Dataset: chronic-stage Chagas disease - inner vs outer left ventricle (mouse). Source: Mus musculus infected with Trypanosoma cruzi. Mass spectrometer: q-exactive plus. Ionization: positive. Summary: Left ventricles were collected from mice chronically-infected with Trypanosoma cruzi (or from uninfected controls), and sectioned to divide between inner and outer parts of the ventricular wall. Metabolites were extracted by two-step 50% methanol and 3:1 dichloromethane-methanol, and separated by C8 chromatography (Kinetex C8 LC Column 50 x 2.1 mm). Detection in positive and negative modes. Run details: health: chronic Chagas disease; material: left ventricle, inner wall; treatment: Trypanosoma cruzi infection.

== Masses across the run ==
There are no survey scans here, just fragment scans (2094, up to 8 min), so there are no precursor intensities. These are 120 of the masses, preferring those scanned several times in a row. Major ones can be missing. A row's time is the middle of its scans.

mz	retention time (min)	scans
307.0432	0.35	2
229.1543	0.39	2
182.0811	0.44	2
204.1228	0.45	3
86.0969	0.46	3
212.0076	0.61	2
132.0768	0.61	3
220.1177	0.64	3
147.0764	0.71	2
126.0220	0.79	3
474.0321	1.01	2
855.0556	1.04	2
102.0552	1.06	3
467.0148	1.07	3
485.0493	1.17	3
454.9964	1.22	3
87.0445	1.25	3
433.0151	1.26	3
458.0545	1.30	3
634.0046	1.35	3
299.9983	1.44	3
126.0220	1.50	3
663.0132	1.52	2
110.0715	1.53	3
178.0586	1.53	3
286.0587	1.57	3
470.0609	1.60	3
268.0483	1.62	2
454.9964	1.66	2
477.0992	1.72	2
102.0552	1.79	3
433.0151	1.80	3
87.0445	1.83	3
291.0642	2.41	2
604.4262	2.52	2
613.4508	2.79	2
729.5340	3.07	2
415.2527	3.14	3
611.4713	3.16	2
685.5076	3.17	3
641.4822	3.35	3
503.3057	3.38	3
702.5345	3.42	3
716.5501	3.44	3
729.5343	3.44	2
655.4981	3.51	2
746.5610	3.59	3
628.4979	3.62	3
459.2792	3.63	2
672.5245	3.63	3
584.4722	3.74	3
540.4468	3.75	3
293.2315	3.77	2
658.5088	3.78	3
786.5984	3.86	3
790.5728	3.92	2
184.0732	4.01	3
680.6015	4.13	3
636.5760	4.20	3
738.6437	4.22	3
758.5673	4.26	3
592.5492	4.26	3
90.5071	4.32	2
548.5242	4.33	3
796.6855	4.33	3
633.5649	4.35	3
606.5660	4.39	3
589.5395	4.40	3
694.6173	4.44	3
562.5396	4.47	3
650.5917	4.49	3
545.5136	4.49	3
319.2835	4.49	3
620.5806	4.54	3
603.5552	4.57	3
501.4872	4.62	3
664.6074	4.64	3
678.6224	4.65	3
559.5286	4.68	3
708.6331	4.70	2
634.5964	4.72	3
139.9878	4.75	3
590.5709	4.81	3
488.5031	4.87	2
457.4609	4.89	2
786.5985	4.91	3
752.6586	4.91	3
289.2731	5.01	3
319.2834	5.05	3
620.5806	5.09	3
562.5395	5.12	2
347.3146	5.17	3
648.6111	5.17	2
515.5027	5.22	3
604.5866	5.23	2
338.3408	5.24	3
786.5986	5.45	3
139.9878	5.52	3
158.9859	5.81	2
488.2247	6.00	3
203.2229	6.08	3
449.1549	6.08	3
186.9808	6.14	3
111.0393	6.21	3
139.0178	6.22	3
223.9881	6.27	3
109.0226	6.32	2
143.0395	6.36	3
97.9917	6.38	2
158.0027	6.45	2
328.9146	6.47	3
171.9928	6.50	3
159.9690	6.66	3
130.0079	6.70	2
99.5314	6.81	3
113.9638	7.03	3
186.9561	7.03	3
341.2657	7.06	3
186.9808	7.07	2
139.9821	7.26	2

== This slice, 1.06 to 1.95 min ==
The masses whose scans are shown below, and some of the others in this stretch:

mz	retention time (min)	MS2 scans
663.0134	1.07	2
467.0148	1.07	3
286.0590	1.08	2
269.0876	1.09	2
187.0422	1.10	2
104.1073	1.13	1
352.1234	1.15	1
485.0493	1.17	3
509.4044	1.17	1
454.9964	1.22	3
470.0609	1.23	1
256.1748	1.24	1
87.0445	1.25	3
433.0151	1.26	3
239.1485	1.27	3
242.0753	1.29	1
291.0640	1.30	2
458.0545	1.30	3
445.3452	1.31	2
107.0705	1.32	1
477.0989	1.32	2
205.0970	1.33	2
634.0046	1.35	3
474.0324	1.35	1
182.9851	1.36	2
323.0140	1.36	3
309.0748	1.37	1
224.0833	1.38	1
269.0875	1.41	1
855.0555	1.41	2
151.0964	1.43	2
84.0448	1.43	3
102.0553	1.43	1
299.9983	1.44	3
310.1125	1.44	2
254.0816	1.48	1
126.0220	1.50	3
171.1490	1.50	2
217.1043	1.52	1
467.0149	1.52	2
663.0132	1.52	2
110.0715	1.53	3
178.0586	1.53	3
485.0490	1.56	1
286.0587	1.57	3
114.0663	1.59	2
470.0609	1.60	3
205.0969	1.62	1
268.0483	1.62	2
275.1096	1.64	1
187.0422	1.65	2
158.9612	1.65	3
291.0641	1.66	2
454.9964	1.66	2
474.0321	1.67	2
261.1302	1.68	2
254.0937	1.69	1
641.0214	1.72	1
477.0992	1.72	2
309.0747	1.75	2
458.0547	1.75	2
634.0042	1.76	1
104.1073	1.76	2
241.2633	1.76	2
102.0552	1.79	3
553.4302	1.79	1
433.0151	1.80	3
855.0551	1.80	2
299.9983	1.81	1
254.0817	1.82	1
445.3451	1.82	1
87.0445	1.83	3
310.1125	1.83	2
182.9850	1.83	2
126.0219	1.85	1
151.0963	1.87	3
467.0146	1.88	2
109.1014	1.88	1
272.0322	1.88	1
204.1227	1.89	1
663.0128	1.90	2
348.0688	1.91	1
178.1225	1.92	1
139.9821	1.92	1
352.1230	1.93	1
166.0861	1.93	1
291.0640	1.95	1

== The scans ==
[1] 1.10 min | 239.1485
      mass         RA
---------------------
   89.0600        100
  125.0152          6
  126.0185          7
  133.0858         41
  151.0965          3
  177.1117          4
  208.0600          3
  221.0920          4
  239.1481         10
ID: [M+H]+ of C10H22O6; probably pentaethylene glycol, OCCOCCOCCOCCOCCO or a near isomer. Estimated probability 0.82. Class: Organooxygen compounds.
Peak assignments: 239.1481: precursor; 89.0600: C4H9O2+
Ranked candidates for C10H22O6 [M+H]+: pentaethylene glycol, OCCOCCOCCOCCOCCO 0.44; something else 0.56

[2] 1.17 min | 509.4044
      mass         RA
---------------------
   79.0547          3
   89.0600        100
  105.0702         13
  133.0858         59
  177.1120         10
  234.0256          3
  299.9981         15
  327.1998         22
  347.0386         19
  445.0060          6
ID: Ion formula probably C27H57O8+. This ion alone may not settle the call. Estimated probability 0.82.
Peak assignments: 105.0702: C8H9+

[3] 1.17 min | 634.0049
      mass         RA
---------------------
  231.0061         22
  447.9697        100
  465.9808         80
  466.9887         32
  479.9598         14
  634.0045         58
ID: Reads as inorganic or metal-containing ion. Estimated probability 0.80.

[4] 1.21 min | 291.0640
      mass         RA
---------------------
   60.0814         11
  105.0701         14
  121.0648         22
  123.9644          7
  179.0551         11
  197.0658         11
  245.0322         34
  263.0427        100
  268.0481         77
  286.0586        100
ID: Low-mass fragments fit 105.0701 C8H9+, 60.0814 C3H10N+. No confident formula. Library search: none.

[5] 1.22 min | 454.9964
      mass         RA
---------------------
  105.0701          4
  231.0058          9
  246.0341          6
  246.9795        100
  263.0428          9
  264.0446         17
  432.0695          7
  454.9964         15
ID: Tentative formulas, best first: C9H14N4NaO12P2+ 0.47. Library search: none.

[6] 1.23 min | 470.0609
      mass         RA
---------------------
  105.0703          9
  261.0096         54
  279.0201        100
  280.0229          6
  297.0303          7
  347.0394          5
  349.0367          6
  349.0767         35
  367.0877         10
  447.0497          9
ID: Low-mass fragments fit 105.0703 C8H9+. Tentative formulas, best first: C15H22NO12P2+ 0.16. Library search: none.

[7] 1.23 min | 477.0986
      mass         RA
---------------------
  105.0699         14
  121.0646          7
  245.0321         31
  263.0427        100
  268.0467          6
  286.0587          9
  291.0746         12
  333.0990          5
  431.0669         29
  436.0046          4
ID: Tentative formulas, best first: C14H23N4NaO11P+ 0.54. Top candidate: [M+Na]+ of C14H23N4O11P. Assuming C14H23N4NaO11P+: assigned ions: 291.0746 C10H16N2O6P+, 286.0587 C10H13N3O5P+, 105.0699 C8H9+. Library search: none.

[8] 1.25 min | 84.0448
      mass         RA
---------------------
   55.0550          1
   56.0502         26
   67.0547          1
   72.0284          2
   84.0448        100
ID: Likely formula C4H5NO ([M+H]+, ion C4H6NO+). Estimated probability 0.80.
Peak assignments: 84.0448: precursor; 56.0502: C3H6N+ loss of CO

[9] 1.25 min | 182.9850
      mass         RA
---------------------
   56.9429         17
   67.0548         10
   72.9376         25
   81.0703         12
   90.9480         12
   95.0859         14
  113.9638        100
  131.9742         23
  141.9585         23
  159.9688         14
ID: Reads as inorganic or metal-containing ion. Estimated probability 0.80.

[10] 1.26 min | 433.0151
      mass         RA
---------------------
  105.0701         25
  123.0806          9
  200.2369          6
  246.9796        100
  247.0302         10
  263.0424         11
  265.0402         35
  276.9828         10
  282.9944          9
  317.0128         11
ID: Low-mass fragments fit 123.0806 C8H11O+, 105.0701 C8H9+. Tentative formulas, best first: C9H15N4O12P2+ 0.41; C18H13N2O7S2+ 0.10. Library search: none.

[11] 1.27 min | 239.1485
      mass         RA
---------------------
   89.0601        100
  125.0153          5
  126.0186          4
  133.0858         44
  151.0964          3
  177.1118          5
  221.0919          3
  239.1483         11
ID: [M+H]+ of C10H22O6; probably pentaethylene glycol, OCCOCCOCCOCCOCCO or a near isomer. Estimated probability 0.83. Class: Organooxygen compounds.
Peak assignments: 239.1483: precursor; 89.0601: C4H9O2+
Ranked candidates for C10H22O6 [M+H]+: pentaethylene glycol, OCCOCCOCCOCCOCCO 0.42; something else 0.58

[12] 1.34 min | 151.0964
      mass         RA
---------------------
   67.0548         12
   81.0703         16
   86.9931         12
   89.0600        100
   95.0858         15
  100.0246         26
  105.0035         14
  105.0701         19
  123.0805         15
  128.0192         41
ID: Tentatively Triethylene glycol, OCCOCCOCCO or a related isomer (C6H14O4, [M+H]+). Much of the strong signal is not assigned to this ion.

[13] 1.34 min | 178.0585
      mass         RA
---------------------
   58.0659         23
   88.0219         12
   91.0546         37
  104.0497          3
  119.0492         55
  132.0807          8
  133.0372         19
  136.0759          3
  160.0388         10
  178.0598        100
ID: The ion is C6H9N3NaO2+.

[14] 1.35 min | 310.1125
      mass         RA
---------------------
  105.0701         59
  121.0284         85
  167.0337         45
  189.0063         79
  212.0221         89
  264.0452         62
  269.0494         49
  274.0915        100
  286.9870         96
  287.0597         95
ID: [M+H]+ of C11H19NO9; probably N-acetylneuraminate, CC(=O)NC1C(O)CC(O)(C(=O)O)OC1C(O)C(O)CO or a near isomer. Estimated probability 0.74. Class: Organooxygen compounds.
Peak assignments: 274.0915: C11H16NO7+ loss of 2 H2O; 167.0337: C8H7O4+; 121.0284: C7H5O2+; 105.0701: C8H9+
Ranked candidates for C11H19NO9 [M+H]+: N-acetylneuraminate, CC(=O)NC1C(O)CC(O)(C(=O)O)OC1C(O)C(O)CO 0.28; Aceneuramic acid, CC(=O)NC(C(O)CC(=O)C(=O)O)C(O)C(O)C(O)CO 0.14; CC(=O)NC(C(O)C(O)CO)C1OC(O)(C(=O)O)CC1O 0.08; CC(=O)NC1C(O)CC2(OC1C(O)C(O)CO)OC2(O)O 0.07; CC(=O)NC1C(O)CC(O)(C(=O)O)OC(C(O)CO)C1O 0.06; something else 0.37

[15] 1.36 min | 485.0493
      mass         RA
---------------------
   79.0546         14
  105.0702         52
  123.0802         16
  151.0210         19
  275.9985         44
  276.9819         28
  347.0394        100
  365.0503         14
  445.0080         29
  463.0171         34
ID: Low-mass fragments fit 105.0702 C8H9+, 79.0546 C6H7+. No confident formula. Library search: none.

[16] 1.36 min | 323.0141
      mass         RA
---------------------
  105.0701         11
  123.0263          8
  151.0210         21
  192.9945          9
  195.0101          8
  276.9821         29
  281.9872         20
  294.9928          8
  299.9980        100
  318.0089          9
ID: Reads as iron adduct ion (FeC12H15N2O3S+). Estimated probability 0.56.

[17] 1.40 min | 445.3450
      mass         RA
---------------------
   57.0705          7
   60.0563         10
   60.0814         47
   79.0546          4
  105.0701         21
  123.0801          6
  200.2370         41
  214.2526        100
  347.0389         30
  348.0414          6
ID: Low-mass fragments fit 105.0701 C8H9+, 60.0814 C3H10N+, 57.0705 C4H9+. Tentative formulas, best first: C24H49N2O3S+ 0.17. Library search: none.

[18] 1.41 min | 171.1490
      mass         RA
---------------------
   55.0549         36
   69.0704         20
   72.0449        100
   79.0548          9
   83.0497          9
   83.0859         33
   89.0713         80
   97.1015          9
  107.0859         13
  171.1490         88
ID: Likely formula C9H18N2O ([M+H]+, ion C9H19N2O+). Estimated probability 0.86.
Peak assignments: 171.1490: precursor; 107.0859: C8H11+; 97.1015: C7H13+ loss of C2H6N2O; 89.0713: C3H9N2O+ loss of C6H10; 83.0859: C6H11+ loss of C3H8N2O; 83.0497: C5H7O+ loss of C4H12N2; 79.0548: C6H7+; 72.0449: C3H6NO+ loss of C6H13N; 69.0704: C5H9+; 55.0549: C4H7+
Ranked candidates for C9H18N2O [M+H]+: 3-Cyclohexyl-1,1-dimethylurea, CN(C)C(=O)NC1CCCCC1 0.46; something else 0.54

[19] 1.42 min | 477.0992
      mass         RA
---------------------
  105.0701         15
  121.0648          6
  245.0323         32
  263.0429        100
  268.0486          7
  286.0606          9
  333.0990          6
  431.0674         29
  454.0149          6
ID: Low-mass fragments fit 121.0648 C8H9O+, 105.0701 C8H9+. Tentative formulas, best first: C14H23N4NaO11P+ 0.26. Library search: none.

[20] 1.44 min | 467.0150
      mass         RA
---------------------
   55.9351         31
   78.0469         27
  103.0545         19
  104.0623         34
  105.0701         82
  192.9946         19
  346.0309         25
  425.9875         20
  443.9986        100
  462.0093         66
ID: Reads as iron adduct ion (FeC17H17NO11+). Estimated probability 0.57.

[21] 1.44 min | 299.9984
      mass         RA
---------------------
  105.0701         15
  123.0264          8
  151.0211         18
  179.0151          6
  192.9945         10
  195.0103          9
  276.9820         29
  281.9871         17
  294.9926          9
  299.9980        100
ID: Reads as iron adduct ion (FeC10H14NO4S+). Estimated probability 0.89.

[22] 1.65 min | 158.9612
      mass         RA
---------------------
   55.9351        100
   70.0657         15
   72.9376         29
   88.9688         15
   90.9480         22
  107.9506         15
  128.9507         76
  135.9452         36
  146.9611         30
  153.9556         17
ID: Reads as inorganic or metal-containing ion. Estimated probability 0.80.

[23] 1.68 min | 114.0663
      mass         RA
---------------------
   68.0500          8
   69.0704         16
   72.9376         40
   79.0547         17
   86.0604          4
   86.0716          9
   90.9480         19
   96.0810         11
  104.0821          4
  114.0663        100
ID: The ion is C4H8N3O+.

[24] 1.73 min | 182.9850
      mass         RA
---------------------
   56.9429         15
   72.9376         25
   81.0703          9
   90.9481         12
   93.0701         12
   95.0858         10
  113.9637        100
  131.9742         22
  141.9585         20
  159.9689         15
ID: Reads as inorganic or metal-containing ion. Estimated probability 0.80.

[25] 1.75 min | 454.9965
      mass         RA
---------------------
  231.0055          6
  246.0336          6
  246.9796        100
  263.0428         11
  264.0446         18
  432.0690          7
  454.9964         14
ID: Tentative formulas, best first: C9H14N4NaO12P2+ 0.45. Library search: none.

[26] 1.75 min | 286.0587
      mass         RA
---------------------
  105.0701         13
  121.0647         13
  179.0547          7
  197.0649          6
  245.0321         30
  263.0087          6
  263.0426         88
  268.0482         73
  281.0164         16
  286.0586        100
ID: Precursor loses H2O to 268.0482. Low-mass fragments fit 105.0701 C8H9+. No confident formula. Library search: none.

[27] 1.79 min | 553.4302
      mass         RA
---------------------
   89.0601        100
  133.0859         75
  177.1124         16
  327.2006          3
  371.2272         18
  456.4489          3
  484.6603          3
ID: Likely formula C29H60O9 ([M+H]+, ion C29H61O9+). Estimated probability 0.82.
Peak assignments: 371.2272: C16H35O9+; 89.0601: C4H9O2+
Ranked candidates for C29H60O9 [M+H]+: CCCCCCCCCCCC(C)OCCOCCOCCOCCOCCOCCOCCOCCO 0.14; CCCCCCCCCCCCCOCCOCCOCCOCCOCCOCCOCCOCCO 0.11; something else 0.75

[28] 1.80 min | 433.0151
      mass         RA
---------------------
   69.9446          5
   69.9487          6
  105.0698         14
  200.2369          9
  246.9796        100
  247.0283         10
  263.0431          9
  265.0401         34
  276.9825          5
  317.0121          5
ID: Low-mass fragments fit 105.0698 C8H9+. Tentative formulas, best first: C9H15N4O12P2+ 0.31; C18H13N2O7S2+ 0.11. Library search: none.

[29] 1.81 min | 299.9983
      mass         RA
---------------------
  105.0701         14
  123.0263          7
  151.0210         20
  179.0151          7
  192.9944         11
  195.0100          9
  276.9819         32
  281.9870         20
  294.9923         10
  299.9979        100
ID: Reads as iron adduct ion (FeC10H14NO4S+). Estimated probability 0.89.

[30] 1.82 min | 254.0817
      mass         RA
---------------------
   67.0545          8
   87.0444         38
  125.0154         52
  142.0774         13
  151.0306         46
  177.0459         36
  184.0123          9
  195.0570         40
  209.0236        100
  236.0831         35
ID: Precursor loses C2H7N to 209.0236. Low-mass fragments fit 87.0444 C4H7O2+, 67.0545 C5H7+. No confident formula. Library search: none.

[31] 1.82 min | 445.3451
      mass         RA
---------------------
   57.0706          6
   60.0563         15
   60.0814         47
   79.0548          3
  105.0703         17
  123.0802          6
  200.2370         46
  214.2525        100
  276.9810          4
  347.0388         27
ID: Low-mass fragments fit 105.0703 C8H9+, 60.0814 C3H10N+, 57.0706 C4H9+. Tentative formulas, best first: C24H49N2O3S+ 0.16. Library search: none.

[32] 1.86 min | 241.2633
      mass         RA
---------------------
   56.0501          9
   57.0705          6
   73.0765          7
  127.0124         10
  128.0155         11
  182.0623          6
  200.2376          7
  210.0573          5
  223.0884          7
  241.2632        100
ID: Low-mass fragments fit 73.0765 C3H9N2+, 57.0705 C4H9+, 56.0501 C3H6N+. No confident formula. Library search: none.

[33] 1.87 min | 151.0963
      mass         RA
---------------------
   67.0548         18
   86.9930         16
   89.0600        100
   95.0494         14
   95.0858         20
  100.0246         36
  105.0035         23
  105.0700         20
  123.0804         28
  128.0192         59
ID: Tentatively Triethylene glycol, OCCOCCOCCO (C6H14O4, [M+H]+). Much of the strong signal is not assigned to this ion.

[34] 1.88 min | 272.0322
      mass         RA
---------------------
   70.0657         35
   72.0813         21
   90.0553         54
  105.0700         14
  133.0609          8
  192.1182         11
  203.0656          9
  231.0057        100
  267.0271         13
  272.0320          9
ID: Low-mass fragments fit 105.0700 C8H9+, 90.0553 C3H8NO2+, 70.0657 C4H8N+. Commonly read as 70.0657 (proline immonium), though other structures fit. No confident formula. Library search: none.

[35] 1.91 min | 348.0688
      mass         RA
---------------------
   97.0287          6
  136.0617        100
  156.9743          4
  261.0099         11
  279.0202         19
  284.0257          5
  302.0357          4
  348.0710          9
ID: The ion is C11H19KNO9+. This ion alone may not settle the call.

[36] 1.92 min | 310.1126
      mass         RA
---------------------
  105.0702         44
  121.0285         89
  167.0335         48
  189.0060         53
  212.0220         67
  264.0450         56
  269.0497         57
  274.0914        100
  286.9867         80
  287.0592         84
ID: [M+H]+ of C11H19NO9; probably N-acetylneuraminate, CC(=O)NC1C(O)CC(O)(C(=O)O)OC1C(O)C(O)CO or a near isomer. Estimated probability 0.74. Class: Organooxygen compounds.
Peak assignments: 274.0914: C11H16NO7+ loss of 2 H2O; 167.0335: C8H7O4+; 121.0285: C7H5O2+; 105.0702: C8H9+
Ranked candidates for C11H19NO9 [M+H]+: N-acetylneuraminate, CC(=O)NC1C(O)CC(O)(C(=O)O)OC1C(O)C(O)CO 0.28; Aceneuramic acid, CC(=O)NC(C(O)CC(=O)C(=O)O)C(O)C(O)C(O)CO 0.14; CC(=O)NC(C(O)C(O)CO)C1OC(O)(C(=O)O)CC1O 0.08; CC(=O)NC1C(O)CC2(OC1C(O)C(O)CO)OC2(O)O 0.07; CC(=O)NC1C(O)CC(O)(C(=O)O)OC(C(O)CO)C1O 0.06; something else 0.37

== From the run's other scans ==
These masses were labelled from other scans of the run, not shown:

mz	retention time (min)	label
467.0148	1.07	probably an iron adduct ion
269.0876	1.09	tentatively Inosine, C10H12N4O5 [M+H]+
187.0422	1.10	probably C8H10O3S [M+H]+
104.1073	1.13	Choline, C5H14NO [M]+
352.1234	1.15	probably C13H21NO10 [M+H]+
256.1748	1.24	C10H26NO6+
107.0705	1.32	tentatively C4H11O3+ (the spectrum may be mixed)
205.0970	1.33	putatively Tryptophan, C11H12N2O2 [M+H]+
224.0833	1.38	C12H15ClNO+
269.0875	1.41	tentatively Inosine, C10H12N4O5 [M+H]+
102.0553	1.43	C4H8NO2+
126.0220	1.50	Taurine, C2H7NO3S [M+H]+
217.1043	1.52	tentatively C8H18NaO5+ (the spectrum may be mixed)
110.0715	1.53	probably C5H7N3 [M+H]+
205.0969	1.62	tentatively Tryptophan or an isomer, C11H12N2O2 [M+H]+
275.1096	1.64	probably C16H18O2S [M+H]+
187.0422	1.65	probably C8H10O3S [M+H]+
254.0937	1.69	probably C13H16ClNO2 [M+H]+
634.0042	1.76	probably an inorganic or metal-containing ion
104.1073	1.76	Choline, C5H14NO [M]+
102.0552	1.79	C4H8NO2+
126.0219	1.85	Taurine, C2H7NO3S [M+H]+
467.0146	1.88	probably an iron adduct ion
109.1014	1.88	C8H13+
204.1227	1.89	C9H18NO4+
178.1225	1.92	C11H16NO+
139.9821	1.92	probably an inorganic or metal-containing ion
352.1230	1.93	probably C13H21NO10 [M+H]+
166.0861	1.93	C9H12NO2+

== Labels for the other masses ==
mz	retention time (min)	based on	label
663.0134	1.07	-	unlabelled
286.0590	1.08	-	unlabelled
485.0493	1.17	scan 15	unlabelled
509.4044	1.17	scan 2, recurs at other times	tentatively C27H57O8+ (perhaps background, or a peak's tail)
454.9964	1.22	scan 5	unlabelled
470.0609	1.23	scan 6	unlabelled
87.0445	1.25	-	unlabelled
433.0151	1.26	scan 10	unlabelled
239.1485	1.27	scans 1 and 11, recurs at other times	likely pentaethylene glycol or an isomer, C10H22O6 [M+H]+, usually a lab contaminant (perhaps background, or a peak's tail)
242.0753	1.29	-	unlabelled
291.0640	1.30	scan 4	unlabelled
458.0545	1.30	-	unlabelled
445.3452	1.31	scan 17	unlabelled
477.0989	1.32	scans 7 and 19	unlabelled
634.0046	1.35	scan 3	probably an inorganic or metal-containing ion
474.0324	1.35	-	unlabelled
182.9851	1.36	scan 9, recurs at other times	probably an inorganic or metal-containing ion (perhaps background, or a peak's tail)
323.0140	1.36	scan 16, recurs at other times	probably an iron adduct ion (perhaps background, or a peak's tail)
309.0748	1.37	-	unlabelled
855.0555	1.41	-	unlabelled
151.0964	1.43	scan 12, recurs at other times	tentatively Triethylene glycol or an isomer, C6H14O4 [M+H]+ (the spectrum may be mixed), usually a lab contaminant (perhaps background, or a peak's tail)
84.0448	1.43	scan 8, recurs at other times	probably C4H5NO [M+H]+ (perhaps background, or a peak's tail)
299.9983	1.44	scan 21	probably an iron adduct ion
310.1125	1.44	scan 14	likely N-acetylneuraminate or an isomer, C11H19NO9 [M+H]+
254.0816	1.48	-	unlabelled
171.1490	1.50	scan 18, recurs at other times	probably C9H18N2O [M+H]+ (perhaps background, or a peak's tail)
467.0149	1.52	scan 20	probably an iron adduct ion
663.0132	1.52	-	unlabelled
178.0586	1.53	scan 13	probably C6H9N3NaO2+
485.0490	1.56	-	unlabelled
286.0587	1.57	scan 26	unlabelled
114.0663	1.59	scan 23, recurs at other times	probably C4H8N3O+ (perhaps background, or a peak's tail)
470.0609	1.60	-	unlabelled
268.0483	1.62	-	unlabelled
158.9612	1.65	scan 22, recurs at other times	probably an inorganic or metal-containing ion (perhaps background, or a peak's tail)
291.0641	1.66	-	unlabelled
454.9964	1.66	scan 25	unlabelled
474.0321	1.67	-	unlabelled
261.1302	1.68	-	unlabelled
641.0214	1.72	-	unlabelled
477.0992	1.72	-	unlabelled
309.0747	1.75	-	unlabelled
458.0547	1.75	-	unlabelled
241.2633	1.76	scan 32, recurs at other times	unlabelled (perhaps background, or a peak's tail)
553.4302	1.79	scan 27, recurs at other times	probably C29H60O9 [M+H]+ (perhaps background, or a peak's tail)
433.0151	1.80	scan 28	unlabelled
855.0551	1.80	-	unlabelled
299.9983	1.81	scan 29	probably an iron adduct ion
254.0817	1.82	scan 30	unlabelled
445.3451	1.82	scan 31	unlabelled
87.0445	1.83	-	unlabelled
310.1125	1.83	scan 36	likely N-acetylneuraminate or an isomer, C11H19NO9 [M+H]+
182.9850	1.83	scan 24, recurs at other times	probably an inorganic or metal-containing ion (perhaps background, or a peak's tail)
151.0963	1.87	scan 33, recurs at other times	tentatively Triethylene glycol, C6H14O4 [M+H]+ (the spectrum may be mixed), usually a lab contaminant (perhaps background, or a peak's tail)
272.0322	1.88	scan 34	unlabelled
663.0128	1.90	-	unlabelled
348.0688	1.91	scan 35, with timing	probably [M+K]+ of the molecule that gives 310.1125 (likely N-acetylneuraminate or an isomer)
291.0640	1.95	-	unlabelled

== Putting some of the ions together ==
- At 1.83 min, 2 masses probably come from one molecule, likely N-acetylneuraminate or an isomer (C11H19NO9): 310.1125 [M+H]+ and 348.0688 [M+K]+.